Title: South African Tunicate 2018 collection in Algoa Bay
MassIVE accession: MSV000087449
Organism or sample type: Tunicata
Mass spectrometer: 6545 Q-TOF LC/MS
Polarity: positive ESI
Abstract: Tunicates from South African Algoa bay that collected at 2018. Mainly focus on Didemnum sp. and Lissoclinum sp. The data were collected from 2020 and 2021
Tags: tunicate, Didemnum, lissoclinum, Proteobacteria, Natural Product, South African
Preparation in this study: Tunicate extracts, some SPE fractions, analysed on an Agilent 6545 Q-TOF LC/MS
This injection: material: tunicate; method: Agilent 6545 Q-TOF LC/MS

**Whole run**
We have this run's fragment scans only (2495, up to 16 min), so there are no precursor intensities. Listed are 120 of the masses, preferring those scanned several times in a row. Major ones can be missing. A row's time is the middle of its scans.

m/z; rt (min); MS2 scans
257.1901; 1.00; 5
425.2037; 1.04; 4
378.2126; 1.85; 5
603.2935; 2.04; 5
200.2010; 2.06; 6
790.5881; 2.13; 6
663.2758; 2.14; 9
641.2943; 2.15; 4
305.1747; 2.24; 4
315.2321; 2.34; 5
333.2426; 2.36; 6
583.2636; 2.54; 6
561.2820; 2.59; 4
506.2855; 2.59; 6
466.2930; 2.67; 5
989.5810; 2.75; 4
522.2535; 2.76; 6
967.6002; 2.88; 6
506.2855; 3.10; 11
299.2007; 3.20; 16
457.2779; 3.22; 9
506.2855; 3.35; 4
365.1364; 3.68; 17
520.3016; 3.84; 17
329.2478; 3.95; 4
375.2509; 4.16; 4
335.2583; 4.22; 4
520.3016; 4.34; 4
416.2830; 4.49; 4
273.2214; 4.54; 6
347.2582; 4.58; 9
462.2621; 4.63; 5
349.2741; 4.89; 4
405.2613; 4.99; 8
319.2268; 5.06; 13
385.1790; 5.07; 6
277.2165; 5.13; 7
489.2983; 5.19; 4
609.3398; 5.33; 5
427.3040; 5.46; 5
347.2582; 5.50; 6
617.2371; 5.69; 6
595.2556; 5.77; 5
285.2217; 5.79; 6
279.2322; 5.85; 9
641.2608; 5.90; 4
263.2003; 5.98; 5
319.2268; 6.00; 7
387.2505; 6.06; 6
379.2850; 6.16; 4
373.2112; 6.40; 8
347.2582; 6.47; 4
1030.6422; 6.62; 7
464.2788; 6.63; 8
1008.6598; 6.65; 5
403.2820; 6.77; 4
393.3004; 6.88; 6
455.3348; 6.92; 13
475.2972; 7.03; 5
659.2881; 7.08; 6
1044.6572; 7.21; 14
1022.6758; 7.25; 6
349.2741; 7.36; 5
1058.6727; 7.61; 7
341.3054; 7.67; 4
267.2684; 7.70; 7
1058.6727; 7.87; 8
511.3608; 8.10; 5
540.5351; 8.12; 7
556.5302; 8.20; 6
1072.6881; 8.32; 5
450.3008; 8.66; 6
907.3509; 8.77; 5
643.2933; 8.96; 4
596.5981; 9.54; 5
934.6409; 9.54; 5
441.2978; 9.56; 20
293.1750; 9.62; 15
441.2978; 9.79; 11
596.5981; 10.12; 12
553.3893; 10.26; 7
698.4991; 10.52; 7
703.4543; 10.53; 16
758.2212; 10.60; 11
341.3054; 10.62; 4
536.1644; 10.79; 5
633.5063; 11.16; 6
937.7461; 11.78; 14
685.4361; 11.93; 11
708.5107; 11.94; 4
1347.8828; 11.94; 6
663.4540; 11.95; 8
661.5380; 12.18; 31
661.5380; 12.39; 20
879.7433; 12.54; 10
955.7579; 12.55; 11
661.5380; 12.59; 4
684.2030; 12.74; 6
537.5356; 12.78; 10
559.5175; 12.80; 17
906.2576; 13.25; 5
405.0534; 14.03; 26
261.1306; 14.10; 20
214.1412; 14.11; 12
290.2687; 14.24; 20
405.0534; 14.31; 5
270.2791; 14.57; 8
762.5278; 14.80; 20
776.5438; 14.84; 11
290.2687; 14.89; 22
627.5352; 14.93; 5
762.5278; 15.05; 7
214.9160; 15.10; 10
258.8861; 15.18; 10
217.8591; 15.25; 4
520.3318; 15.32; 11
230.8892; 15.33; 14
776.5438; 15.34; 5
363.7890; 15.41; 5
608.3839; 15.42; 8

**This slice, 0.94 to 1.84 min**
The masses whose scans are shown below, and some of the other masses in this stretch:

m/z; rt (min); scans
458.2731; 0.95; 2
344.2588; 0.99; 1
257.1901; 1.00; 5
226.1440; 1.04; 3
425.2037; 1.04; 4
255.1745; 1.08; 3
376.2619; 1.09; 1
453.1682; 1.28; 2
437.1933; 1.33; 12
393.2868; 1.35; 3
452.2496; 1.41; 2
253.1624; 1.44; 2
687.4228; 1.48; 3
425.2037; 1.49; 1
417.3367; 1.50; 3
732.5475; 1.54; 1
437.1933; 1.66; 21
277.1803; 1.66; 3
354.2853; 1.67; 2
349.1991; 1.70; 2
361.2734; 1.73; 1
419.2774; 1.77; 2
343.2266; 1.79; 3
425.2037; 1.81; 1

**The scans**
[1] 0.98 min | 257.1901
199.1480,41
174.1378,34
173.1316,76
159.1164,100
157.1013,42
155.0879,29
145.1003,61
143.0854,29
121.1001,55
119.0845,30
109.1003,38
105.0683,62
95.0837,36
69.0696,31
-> Composition C18H25O+; not identified further.
Ranked candidates: CC(=O)C=CC=C(C)C=CC1C(C)=CC(O)CC1(C)C as [M+H-H2O]+, p=10% | CC(C=CC=C(C)C=CC1=C(C)CCCC1)=CC=O as [M+H]+, p=8% | something else, p=82%
Assigned peaks: 69.0696 C5H9+ (loss of C13H16O) | 109.1003 C8H13+ (loss of C10H12O) | 119.0845 C9H11+ (loss of C9H14O) | 143.0854 C11H11+ (loss of C7H14O) | 145.1003 C11H13+ (loss of C7H12O) | 157.1013 C12H13+ (loss of C6H12O) | 159.1164 C12H15+ (loss of C6H10O) | 173.1316 C13H17+ (loss of C5H8O) | 199.1480 C15H19+ (loss of C3H6O)

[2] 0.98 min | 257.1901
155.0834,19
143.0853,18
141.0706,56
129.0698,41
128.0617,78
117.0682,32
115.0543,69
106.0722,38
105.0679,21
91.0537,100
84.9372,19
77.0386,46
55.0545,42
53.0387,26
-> Composition C18H25O+; not identified further.
Assigned peaks: 53.0387 C4H5+ | 55.0545 C4H7+ | 77.0386 C6H5+ (loss of C12H20O) | 91.0537 C7H7+ (loss of C11H18O) | 115.0543 C9H7+ (loss of C9H18O) | 128.0617 C10H8+• | 129.0698 C10H9+ (loss of C8H16O) | 141.0706 C11H9+ (loss of C7H16O) | 143.0853 C11H11+ (loss of C7H14O)

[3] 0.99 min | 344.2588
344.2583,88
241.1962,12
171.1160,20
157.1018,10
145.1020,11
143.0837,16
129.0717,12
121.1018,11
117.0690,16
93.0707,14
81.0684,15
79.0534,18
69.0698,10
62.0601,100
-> Fragments are those of a N-acylethanolamine. Mass fits NAE 20:6, C22H33NO2, as [M+H]+. Double-bond position and branching are not determined.
Assigned peaks: 62.0601 C2H8NO+ | 69.0698 C5H9+ | 79.0534 C6H7+ | 93.0707 C7H9+ | 117.0690 C9H9+ | 121.1018 C9H13+ | 145.1020 C11H13+ (loss of C11H21NO2) | 157.1018 C12H13+ (loss of C10H21NO2) | 171.1160 C13H15+ (loss of C9H19NO2) | 241.1962 C18H25+ (loss of C4H9NO2) | 344.2583 precursor

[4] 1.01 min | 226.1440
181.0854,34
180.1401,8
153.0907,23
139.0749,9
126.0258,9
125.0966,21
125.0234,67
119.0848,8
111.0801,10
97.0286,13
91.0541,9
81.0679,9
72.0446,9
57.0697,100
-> Composition C12H20NO3+; not identified further.
Assigned peaks: 57.0697 C4H9+ (loss of C8H11NO3) | 72.0446 C3H6NO+ (loss of C9H14O2) | 91.0541 C7H7+ (loss of C5H13NO3) | 97.0286 C5H5O2+ (loss of C7H15NO) | 111.0801 C7H11O+ (loss of C5H9NO2) | 119.0848 C9H11+ (loss of C3H9NO3) | 125.0234 C6H5O3+ (loss of C6H15N) | 125.0966 C8H13O+ (loss of C4H7NO2) | 139.0749 C8H11O2+ (loss of C4H9NO) | 153.0907 C9H13O2+ (loss of C3H7NO) | 181.0854 C10H13O3+ (loss of C2H7N)

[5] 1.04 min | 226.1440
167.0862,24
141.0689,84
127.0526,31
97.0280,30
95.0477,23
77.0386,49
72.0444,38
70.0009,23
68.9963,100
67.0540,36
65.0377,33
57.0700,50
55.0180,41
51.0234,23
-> Composition C12H20NO3+; not identified further.
Assigned peaks: 51.0234 C4H3+ (loss of C8H17NO3) | 55.0180 C3H3O+ (loss of C9H17NO2) | 57.0700 C4H9+ (loss of C8H11NO3) | 65.0377 C5H5+ (loss of C7H15NO3) | 67.0540 C5H7+ (loss of C7H13NO3) | 68.9963 C3HO2+ (loss of C9H19NO) | 72.0444 C3H6NO+ (loss of C9H14O2) | 77.0386 C6H5+ (loss of C6H15NO3) | 97.0280 C5H5O2+ (loss of C7H15NO) | 141.0689 C11H9+

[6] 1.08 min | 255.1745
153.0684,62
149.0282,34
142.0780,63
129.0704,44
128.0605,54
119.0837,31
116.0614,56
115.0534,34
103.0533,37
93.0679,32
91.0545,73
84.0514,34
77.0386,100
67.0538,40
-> Composition C18H23O+; not identified further.
Ranked candidates for C18H22O [M+H]+: CC12CCC3c4ccccc4CCC3C1CCC2=O, p=37% | Octadeca-2,9,17-triene-4,6-diynal, C=CCCCCCCC=CCC#CC#CC=CC=O, p=8% | something else, p=55%
Assigned peaks: 67.0538 C5H7+ (loss of C13H16O) | 77.0386 C6H5+ (loss of C12H18O) | 91.0545 C7H7+ (loss of C11H16O) | 103.0533 C8H7+ (loss of C10H16O) | 115.0534 C9H7+ (loss of C9H16O) | 116.0614 C9H8+• | 129.0704 C10H9+ (loss of C8H14O) | 142.0780 C11H10+•

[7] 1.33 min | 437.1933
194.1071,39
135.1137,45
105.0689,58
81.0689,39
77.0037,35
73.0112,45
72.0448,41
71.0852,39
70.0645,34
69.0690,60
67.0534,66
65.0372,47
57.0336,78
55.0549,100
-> Low-mass fragments fit 105.0689 C8H9+, 81.0689 C6H9+, 72.0448 C3H6NO+, 71.0852 C5H11+, 70.0645 C4H8N+, 69.0690 C5H9+, 67.0534 C5H7+, 57.0336 C3H5O+, 55.0549 C4H7+. No formula scored well. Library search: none.

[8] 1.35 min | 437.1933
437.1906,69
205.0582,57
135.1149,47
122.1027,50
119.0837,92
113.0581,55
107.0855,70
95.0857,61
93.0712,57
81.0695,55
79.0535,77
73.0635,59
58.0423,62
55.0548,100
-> Composition C24H30NaO6+; not identified further.

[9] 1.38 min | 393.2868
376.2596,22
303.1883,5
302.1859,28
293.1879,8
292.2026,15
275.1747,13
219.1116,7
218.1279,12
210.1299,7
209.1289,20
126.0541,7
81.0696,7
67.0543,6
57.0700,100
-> [M+NH4]+ of C21H33N3O3; best candidate, uncertain: CC(C)(C)C(=O)Nc1cc(NC(=O)C(C)(C)C)cc(NC(=O)C(C)(C)C)c1.
Ranked candidates for C21H33N3O3 [M+NH4]+: CC(C)(C)C(=O)Nc1cc(NC(=O)C(C)(C)C)cc(NC(=O)C(C)(C)C)c1, p=69% | CC(C)(C)C(=O)Nc1cccc(NC(=O)C(C)(C)C)c1NC(=O)C(C)(C)C, p=4% | something else, p=27%
Assigned peaks: 57.0700 C4H9+ | 67.0543 C5H7+ | 81.0696 C6H9+ | 126.0541 C6H8NO2+ | 209.1289 C11H17N2O2+ (loss of C10H20N2O) | 218.1279 C12H16N3O+ (loss of C9H21NO2) | 219.1116 C12H15N2O2+ (loss of C9H22N2O) | 275.1747 C16H23N2O2+ (loss of C5H14N2O) | 292.2026 C16H26N3O2+ (loss of C5H11NO) | 302.1859 C19H26O3+• | 376.2596 C21H34N3O3+ (loss of NH3)

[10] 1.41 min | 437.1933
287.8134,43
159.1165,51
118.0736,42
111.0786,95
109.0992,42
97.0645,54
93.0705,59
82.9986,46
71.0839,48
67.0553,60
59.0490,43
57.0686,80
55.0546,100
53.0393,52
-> Low-mass fragments fit 159.1165 C12H15+, 93.0705 C7H9+, 59.0490 C3H7O+, 55.0546 C4H7+, 53.0393 C4H5+. No formula scored well. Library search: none.

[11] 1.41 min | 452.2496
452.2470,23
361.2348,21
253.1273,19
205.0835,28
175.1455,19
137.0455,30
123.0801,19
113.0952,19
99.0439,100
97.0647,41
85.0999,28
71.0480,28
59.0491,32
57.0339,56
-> Low-mass fragments fit 59.0491 C3H7O+, 57.0339 C3H5O+. No formula scored well. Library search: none.

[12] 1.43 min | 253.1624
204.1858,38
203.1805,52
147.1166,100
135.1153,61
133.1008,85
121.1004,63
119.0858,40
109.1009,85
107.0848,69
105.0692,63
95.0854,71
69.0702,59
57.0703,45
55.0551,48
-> Low-mass fragments fit 147.1166 C11H15+, 133.1008 C10H13+, 121.1004 C9H13+, 119.0858 C9H11+, 109.1009 C8H13+, 107.0848 C8H11+, 105.0692 C8H9+, 95.0854 C7H11+, 69.0702 C5H9+, 57.0703 C4H9+, 55.0551 C4H7+. No formula scored well. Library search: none.

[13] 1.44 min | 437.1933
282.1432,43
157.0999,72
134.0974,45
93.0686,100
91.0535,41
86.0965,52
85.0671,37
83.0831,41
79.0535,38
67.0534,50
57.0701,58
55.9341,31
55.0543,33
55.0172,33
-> Low-mass fragments fit 91.0535 C7H7+, 86.0965 C5H12N+, 79.0535 C6H7+, 67.0534 C5H7+, 57.0701 C4H9+, 55.0543 C4H7+, 55.0172 C3H3O+. No formula scored well. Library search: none.

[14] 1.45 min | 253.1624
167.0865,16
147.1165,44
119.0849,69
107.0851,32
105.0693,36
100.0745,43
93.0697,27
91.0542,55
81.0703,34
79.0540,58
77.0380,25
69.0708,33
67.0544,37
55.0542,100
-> Composition C15H25OS+; not identified further. This scan alone may not settle the call.
Assigned peaks: 55.0542 C4H7+ (loss of C11H18OS) | 67.0544 C5H7+ (loss of C10H18OS) | 69.0708 C5H9+ (loss of C10H16OS) | 77.0380 C6H5+ (loss of C9H20OS) | 79.0540 C6H7+ (loss of C9H18OS) | 81.0703 C6H9+ (loss of C9H16OS) | 91.0542 C7H7+ (loss of C8H18OS) | 93.0697 C7H9+ (loss of C8H16OS) | 105.0693 C8H9+ (loss of C7H16OS) | 107.0851 C8H11+ (loss of C7H14OS) | 119.0849 C9H11+ (loss of C6H14OS) | 147.1165 C11H15+ (loss of C4H10OS)

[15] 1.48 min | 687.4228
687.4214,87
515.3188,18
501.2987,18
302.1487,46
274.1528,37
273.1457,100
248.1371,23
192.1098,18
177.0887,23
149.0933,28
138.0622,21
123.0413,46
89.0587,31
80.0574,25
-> Low-mass fragments fit 89.0587 C4H9O2+. No formula scored well. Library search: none.

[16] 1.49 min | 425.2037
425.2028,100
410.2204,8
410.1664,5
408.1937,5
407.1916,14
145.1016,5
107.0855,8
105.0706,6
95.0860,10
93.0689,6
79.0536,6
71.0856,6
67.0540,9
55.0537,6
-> Losses from the precursor: H2O to 407.1916. Low-mass fragments fit 145.1016 C11H13+, 107.0855 C8H11+, 105.0706 C8H9+, 95.0860 C7H11+, 79.0536 C6H7+, 71.0856 C5H11+, 67.0540 C5H7+, 55.0537 C4H7+. No formula scored well. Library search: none.

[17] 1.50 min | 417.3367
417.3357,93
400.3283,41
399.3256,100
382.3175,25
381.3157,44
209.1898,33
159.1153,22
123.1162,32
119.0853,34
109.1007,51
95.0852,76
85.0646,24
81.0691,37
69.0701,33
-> Composition C27H45O3+; not identified further.
Assigned peaks: 69.0701 C5H9+ | 81.0691 C6H9+ | 85.0646 C5H9O+ | 95.0852 C7H11+ | 109.1007 C8H13+ | 119.0853 C9H11+ | 123.1162 C9H15+ | 209.1898 C14H25O+ | 381.3157 C27H41O+ (loss of 2 H2O) | 399.3256 C27H43O2+ (loss of H2O) | 417.3357 precursor

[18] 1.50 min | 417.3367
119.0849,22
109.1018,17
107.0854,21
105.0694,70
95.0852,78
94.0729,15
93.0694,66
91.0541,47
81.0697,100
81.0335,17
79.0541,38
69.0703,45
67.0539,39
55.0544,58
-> Likely formula C27H44O3 ([M+H]+, ion C27H45O3+).
Ranked candidates for C27H44O3 [M+H]+: Calcitriol, C=C1C(=CC=C2CCCC3(C)C2CCC3C(C)CCCC(C)(C)O)CC(O)CC1O, p=18% | Secalciferol, C=C1CCC(O)CC1=CC=C1CCCC2(C)C1CCC2C(C)CCC(O)C(C)(C)O, p=9% | 3beta,26-dihydroxycholest-5-en-7-one, CC(CO)CCCC(C)C1CCC2C3C(=O)C=C4CC(O)CCC4(C)C3CCC12C, p=7% | CCC1(O)CCC2(C)C(=CC(=O)C3C2CCC2(C)C(CCCC(C)(C)O)CCC32)C1, p=6% | 7-keto-25-hydroxycholesterol, CC(CCCC(C)(C)O)C1CCC2C3C(=O)C=C4CC(O)CCC4(C)C3CCC12C, p=5% | something else, p=55%
Assigned peaks: 55.0544 C4H7+ | 67.0539 C5H7+ | 69.0703 C5H9+ | 79.0541 C6H7+ | 81.0335 C5H5O+ | 81.0697 C6H9+ | 91.0541 C7H7+ | 93.0694 C7H9+ | 95.0852 C7H11+ | 105.0694 C8H9+ | 107.0854 C8H11+ | 109.1018 C8H13+ | 119.0849 C9H11+

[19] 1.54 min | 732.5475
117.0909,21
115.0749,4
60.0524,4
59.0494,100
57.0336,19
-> C36H74O13, seen as [M+NH4]+; assigned to PPG (12), CC(O)COC(C)COC(C)COC(C)COC(C)COC(C)COC(C)COC(C)COC(C)COC(C)COC(C)COC(C)CO. Likely class: Organooxygen compounds.
Ranked candidates for C36H74O13 [M+NH4]+: PPG (12), CC(O)COC(C)COC(C)COC(C)COC(C)COC(C)COC(C)COC(C)COC(C)COC(C)COC(C)COC(C)CO, p=94% | something else, p=6%
Assigned peaks: 57.0336 C3H5O+ | 59.0494 C3H7O+ | 115.0749 C6H11O2+ | 117.0909 C6H13O2+

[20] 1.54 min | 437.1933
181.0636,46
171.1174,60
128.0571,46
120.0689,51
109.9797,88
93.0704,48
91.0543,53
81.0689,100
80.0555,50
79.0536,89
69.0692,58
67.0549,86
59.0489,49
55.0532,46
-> Best ion formula, uncertain: C24H30NaO6+.
Assigned peaks: 55.0532 C4H7+ | 59.0489 C3H7O+ | 67.0549 C5H7+ | 69.0692 C5H9+ | 79.0536 C6H7+ | 81.0689 C6H9+ | 91.0543 C7H7+ | 93.0704 C7H9+ | 171.1174 C13H15+

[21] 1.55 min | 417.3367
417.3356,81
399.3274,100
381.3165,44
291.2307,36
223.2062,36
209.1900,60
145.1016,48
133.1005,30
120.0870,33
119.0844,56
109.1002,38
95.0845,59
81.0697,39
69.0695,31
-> Composition C27H45O3+; not identified further. Likely class: Steroids and steroid derivatives.
Ranked candidates for C27H44O3 [M+H]+: Calcitriol, C=C1C(=CC=C2CCCC3(C)C2CCC3C(C)CCCC(C)(C)O)CC(O)CC1O, p=23% | Secalciferol, C=C1CCC(O)CC1=CC=C1CCCC2(C)C1CCC2C(C)CCC(O)C(C)(C)O, p=18% | 20S,23-dihydroxycholecalciferol, C=C1CCC(O)CC1=CC=C1CCCC2(C)C1CCC2C(C)(O)CC(O)CC(C)C, p=13% | Tacalcitol, C=C1C(=CC=C2CCCC3(C)C2CCC3C(C)CCC(O)C(C)C)CC(O)CC1O, p=11% | C=C1CCC(O)C(O)C1=CC=C1CCCC2(C)C1CCC2C(C)CCCC(C)(C)O, p=8% | something else, p=27%
Assigned peaks: 69.0695 C5H9+ | 81.0697 C6H9+ | 95.0845 C7H11+ | 109.1002 C8H13+ | 133.1005 C10H13+ | 145.1016 C11H13+ | 209.1900 C14H25O+ | 223.2062 C15H27O+ (loss of C12H18O2) | 291.2307 C19H31O2+ (loss of C8H14O) | 381.3165 C27H41O+ (loss of 2 H2O) | 399.3274 C27H43O2+ (loss of H2O) | 417.3356 precursor

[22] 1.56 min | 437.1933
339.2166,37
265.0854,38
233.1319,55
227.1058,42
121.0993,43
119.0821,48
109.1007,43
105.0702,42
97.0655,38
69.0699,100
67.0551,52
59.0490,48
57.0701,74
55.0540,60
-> Best ion formula, uncertain: C24H30NaO6+.
Assigned peaks: 55.0540 C4H7+ | 57.0701 C4H9+ | 59.0490 C3H7O+ | 67.0551 C5H7+ | 69.0699 C5H9+ | 97.0655 C6H9O+ | 105.0702 C8H9+ | 109.1007 C8H13+ | 227.1058 C15H15O2+ | 233.1319 C18H17+ | 265.0854 C17H13O3+

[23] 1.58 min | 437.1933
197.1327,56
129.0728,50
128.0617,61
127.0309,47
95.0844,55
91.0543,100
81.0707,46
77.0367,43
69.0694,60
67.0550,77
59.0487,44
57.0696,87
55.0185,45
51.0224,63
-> [M+Na]+ of C24H30O6; best candidate, uncertain: Eplerenone, COC(=O)C1CC2=CC(=O)CCC2(C)C23OC2CC2(C)C(CCC24CCC(=O)O4)C13. This scan alone may not settle the call.
Ranked candidates for C24H30O6 [M+Na]+: Eplerenone, COC(=O)C1CC2=CC(=O)CCC2(C)C23OC2CC2(C)C(CCC24CCC(=O)O4)C13, p=63% | something else, p=37%
Assigned peaks: 51.0224 C4H3+ | 55.0185 C3H3O+ | 57.0696 C4H9+ | 59.0487 C3H7O+ | 67.0550 C5H7+ | 69.0694 C5H9+ | 81.0707 C6H9+ | 91.0543 C7H7+ | 128.0617 C10H8+• | 197.1327 C15H17+

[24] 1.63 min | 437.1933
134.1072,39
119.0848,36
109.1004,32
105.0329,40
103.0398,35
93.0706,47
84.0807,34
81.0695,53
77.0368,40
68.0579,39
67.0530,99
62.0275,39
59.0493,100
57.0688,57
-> Low-mass fragments fit 119.0848 C9H11+, 109.1004 C8H13+, 103.0398 C4H7O3+, 93.0706 C7H9+, 84.0807 C5H10N+, 81.0695 C6H9+, 59.0493 C3H7O+. No formula scored well. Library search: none.

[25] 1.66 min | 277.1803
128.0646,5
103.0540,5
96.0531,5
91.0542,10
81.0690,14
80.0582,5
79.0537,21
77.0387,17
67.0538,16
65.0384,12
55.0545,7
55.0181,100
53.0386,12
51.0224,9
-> Likely formula C17H24O3 ([M+H]+, ion C17H25O3+).
Assigned peaks: 51.0224 C4H3+ | 53.0386 C4H5+ | 55.0181 C3H3O+ | 55.0545 C4H7+ | 65.0384 C5H5+ | 67.0538 C5H7+ | 77.0387 C6H5+ | 79.0537 C6H7+ (loss of C11H18O3) | 81.0690 C6H9+ (loss of C11H16O3) | 91.0542 C7H7+ (loss of C10H18O3) | 103.0540 C8H7+ (loss of C9H18O3)

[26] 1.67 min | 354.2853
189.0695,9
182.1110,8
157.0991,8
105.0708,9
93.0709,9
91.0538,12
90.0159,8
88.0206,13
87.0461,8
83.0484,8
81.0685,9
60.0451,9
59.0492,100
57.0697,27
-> Likely formula C17H36O6 ([M+NH4]+, ion C17H40NO6+). Likely class: Organooxygen compounds. This scan alone may not settle the call.
Ranked candidates for C17H36O6 [M+NH4]+: CCCCOCCOCCOCOCCOCCOCCCC, p=38% | something else, p=62%
Assigned peaks: 57.0697 C4H9+ | 59.0492 C3H7O+ | 83.0484 C5H7O+ | 91.0538 C7H7+ | 105.0708 C8H9+

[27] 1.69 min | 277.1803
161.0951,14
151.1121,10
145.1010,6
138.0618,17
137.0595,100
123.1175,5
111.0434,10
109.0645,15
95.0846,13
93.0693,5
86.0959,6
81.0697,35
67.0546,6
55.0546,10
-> Likely formula C17H24O3 ([M+H]+, ion C17H25O3+).
Ranked candidates for C17H24O3 [M+H]+: shogaol, CCCCCC=CC(=O)CCc1ccc(O)c(OC)c1, p=41% | something else, p=59%
Assigned peaks: 55.0546 C4H7+ | 67.0546 C5H7+ | 81.0697 C6H9+ (loss of C11H16O3) | 93.0693 C7H9+ (loss of C10H16O3) | 95.0846 C7H11+ (loss of C10H14O3) | 109.0645 C7H9O+ (loss of C10H16O2) | 111.0434 C6H7O2+ (loss of C11H18O) | 123.1175 C9H15+ (loss of C8H10O3) | 137.0595 C8H9O2+ (loss of C9H16O) | 145.1010 C11H13+ (loss of C6H12O3) | 151.1121 C10H15O+ (loss of C7H10O2) | 161.0951 C11H13O+ (loss of C6H12O2)

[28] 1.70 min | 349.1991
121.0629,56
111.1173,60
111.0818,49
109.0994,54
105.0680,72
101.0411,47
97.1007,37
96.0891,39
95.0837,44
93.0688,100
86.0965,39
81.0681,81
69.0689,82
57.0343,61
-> Low-mass fragments fit 111.1173 C8H15+, 97.1007 C7H13+, 86.0965 C5H12N+, 69.0689 C5H9+, 57.0343 C3H5O+. No formula scored well. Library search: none.

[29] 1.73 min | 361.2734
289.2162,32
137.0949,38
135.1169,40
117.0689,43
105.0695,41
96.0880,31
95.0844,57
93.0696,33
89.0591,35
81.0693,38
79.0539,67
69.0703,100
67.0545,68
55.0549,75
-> Composition C23H37O3+; not identified further.
Assigned peaks: 55.0549 C4H7+ | 67.0545 C5H7+ | 69.0703 C5H9+ | 79.0539 C6H7+ | 81.0693 C6H9+ | 93.0696 C7H9+ | 105.0695 C8H9+ | 117.0689 C9H9+ | 135.1169 C10H15+ | 289.2162 C19H29O2+ (loss of C4H8O)

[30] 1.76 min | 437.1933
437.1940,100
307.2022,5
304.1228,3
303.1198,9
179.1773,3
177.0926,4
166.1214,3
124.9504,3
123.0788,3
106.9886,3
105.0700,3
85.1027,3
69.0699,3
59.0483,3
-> Best ion formula, uncertain: C24H30NaO6+.
Assigned peaks: 59.0483 C3H7O+ | 69.0699 C5H9+ | 105.0700 C8H9+ | 123.0788 C6H12NaO+ | 303.1198 C15H20NaO5+ (loss of C9H10O) | 307.2022 C20H28NaO+ (loss of C4H2O5) | 437.1940 precursor

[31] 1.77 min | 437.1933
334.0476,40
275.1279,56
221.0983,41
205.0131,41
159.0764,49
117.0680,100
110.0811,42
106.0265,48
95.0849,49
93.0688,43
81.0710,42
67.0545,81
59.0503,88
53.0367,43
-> Best ion formula, uncertain: C24H30NaO6+.

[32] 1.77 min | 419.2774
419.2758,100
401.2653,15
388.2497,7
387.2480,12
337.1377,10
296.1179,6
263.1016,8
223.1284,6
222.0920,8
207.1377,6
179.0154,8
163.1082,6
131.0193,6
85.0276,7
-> Losses from the precursor: H2O to 401.2653. Low-mass fragments fit 85.0276 C4H5O2+. No formula scored well. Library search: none.

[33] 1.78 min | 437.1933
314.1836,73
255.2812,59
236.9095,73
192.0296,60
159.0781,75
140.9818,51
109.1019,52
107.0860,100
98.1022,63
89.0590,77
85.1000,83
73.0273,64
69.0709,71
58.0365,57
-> Low-mass fragments fit 109.1019 C8H13+, 107.0860 C8H11+, 89.0590 C4H9O2+. No formula scored well. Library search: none.

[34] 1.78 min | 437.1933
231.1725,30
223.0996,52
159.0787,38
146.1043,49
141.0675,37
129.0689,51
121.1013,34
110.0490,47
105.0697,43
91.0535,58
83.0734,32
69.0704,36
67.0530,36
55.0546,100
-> Best ion formula, uncertain: C24H30NaO6+.
Assigned peaks: 55.0546 C4H7+ | 69.0704 C5H9+ | 91.0535 C7H7+ | 105.0697 C8H9+ | 121.1013 C9H13+ | 129.0689 C10H9+ | 159.0787 C9H12NaO+ | 231.1725 C14H24NaO+

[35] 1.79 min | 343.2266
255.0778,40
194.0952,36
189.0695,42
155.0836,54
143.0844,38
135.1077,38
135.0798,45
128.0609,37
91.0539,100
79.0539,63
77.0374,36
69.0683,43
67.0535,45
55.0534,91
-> Composition C22H31O3+; not identified further. Much of the strong signal is not assigned to this ion.

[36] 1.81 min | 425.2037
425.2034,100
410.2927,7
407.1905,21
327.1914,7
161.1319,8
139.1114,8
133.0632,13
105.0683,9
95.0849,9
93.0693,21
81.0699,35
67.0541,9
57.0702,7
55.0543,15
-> Low-mass fragments fit 161.1319 C12H17+, 95.0849 C7H11+, 93.0693 C7H9+, 81.0699 C6H9+, 67.0541 C5H7+, 57.0702 C4H9+, 55.0543 C4H7+. Formula candidates: C19H29N4O7+ 0.25. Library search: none.

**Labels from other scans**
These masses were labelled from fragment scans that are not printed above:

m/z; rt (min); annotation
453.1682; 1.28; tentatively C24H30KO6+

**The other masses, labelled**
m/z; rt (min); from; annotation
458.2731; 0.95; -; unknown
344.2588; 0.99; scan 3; NAE 20:6, C22H33NO2 [M+H]+
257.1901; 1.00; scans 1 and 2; C18H25O+
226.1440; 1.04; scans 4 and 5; C12H20NO3+
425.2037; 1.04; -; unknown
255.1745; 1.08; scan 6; C18H23O+
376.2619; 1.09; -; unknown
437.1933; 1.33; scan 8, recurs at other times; probably C24H30NaO6+ (perhaps background, or a peak's tail)
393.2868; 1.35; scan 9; tentatively CC(C)(C)C(=O)Nc1cc(NC(=O)C(C)(C)C)cc(NC(=O)C(C)(C)C)c1, C21H33N3O3 [M+NH4]+, usually a lab contaminant
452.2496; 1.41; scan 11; unknown
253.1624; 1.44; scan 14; probably C15H25OS+
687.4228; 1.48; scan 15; unknown
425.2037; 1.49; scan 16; unknown
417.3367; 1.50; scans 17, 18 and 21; probably C27H44O3 [M+H]+
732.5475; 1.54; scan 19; PPG (12), C36H74O13 [M+NH4]+, usually a lab contaminant
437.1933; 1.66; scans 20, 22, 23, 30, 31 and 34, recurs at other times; tentatively Eplerenone, C24H30O6 [M+Na]+ (perhaps background, or a peak's tail)
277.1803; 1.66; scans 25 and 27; probably C17H24O3 [M+H]+
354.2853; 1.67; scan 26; probably C17H36O6 [M+NH4]+
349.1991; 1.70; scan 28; unknown
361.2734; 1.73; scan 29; C23H37O3+
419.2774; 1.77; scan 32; unknown
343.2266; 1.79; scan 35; probably C22H31O3+ (the spectrum may be mixed)
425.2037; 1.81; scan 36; unknown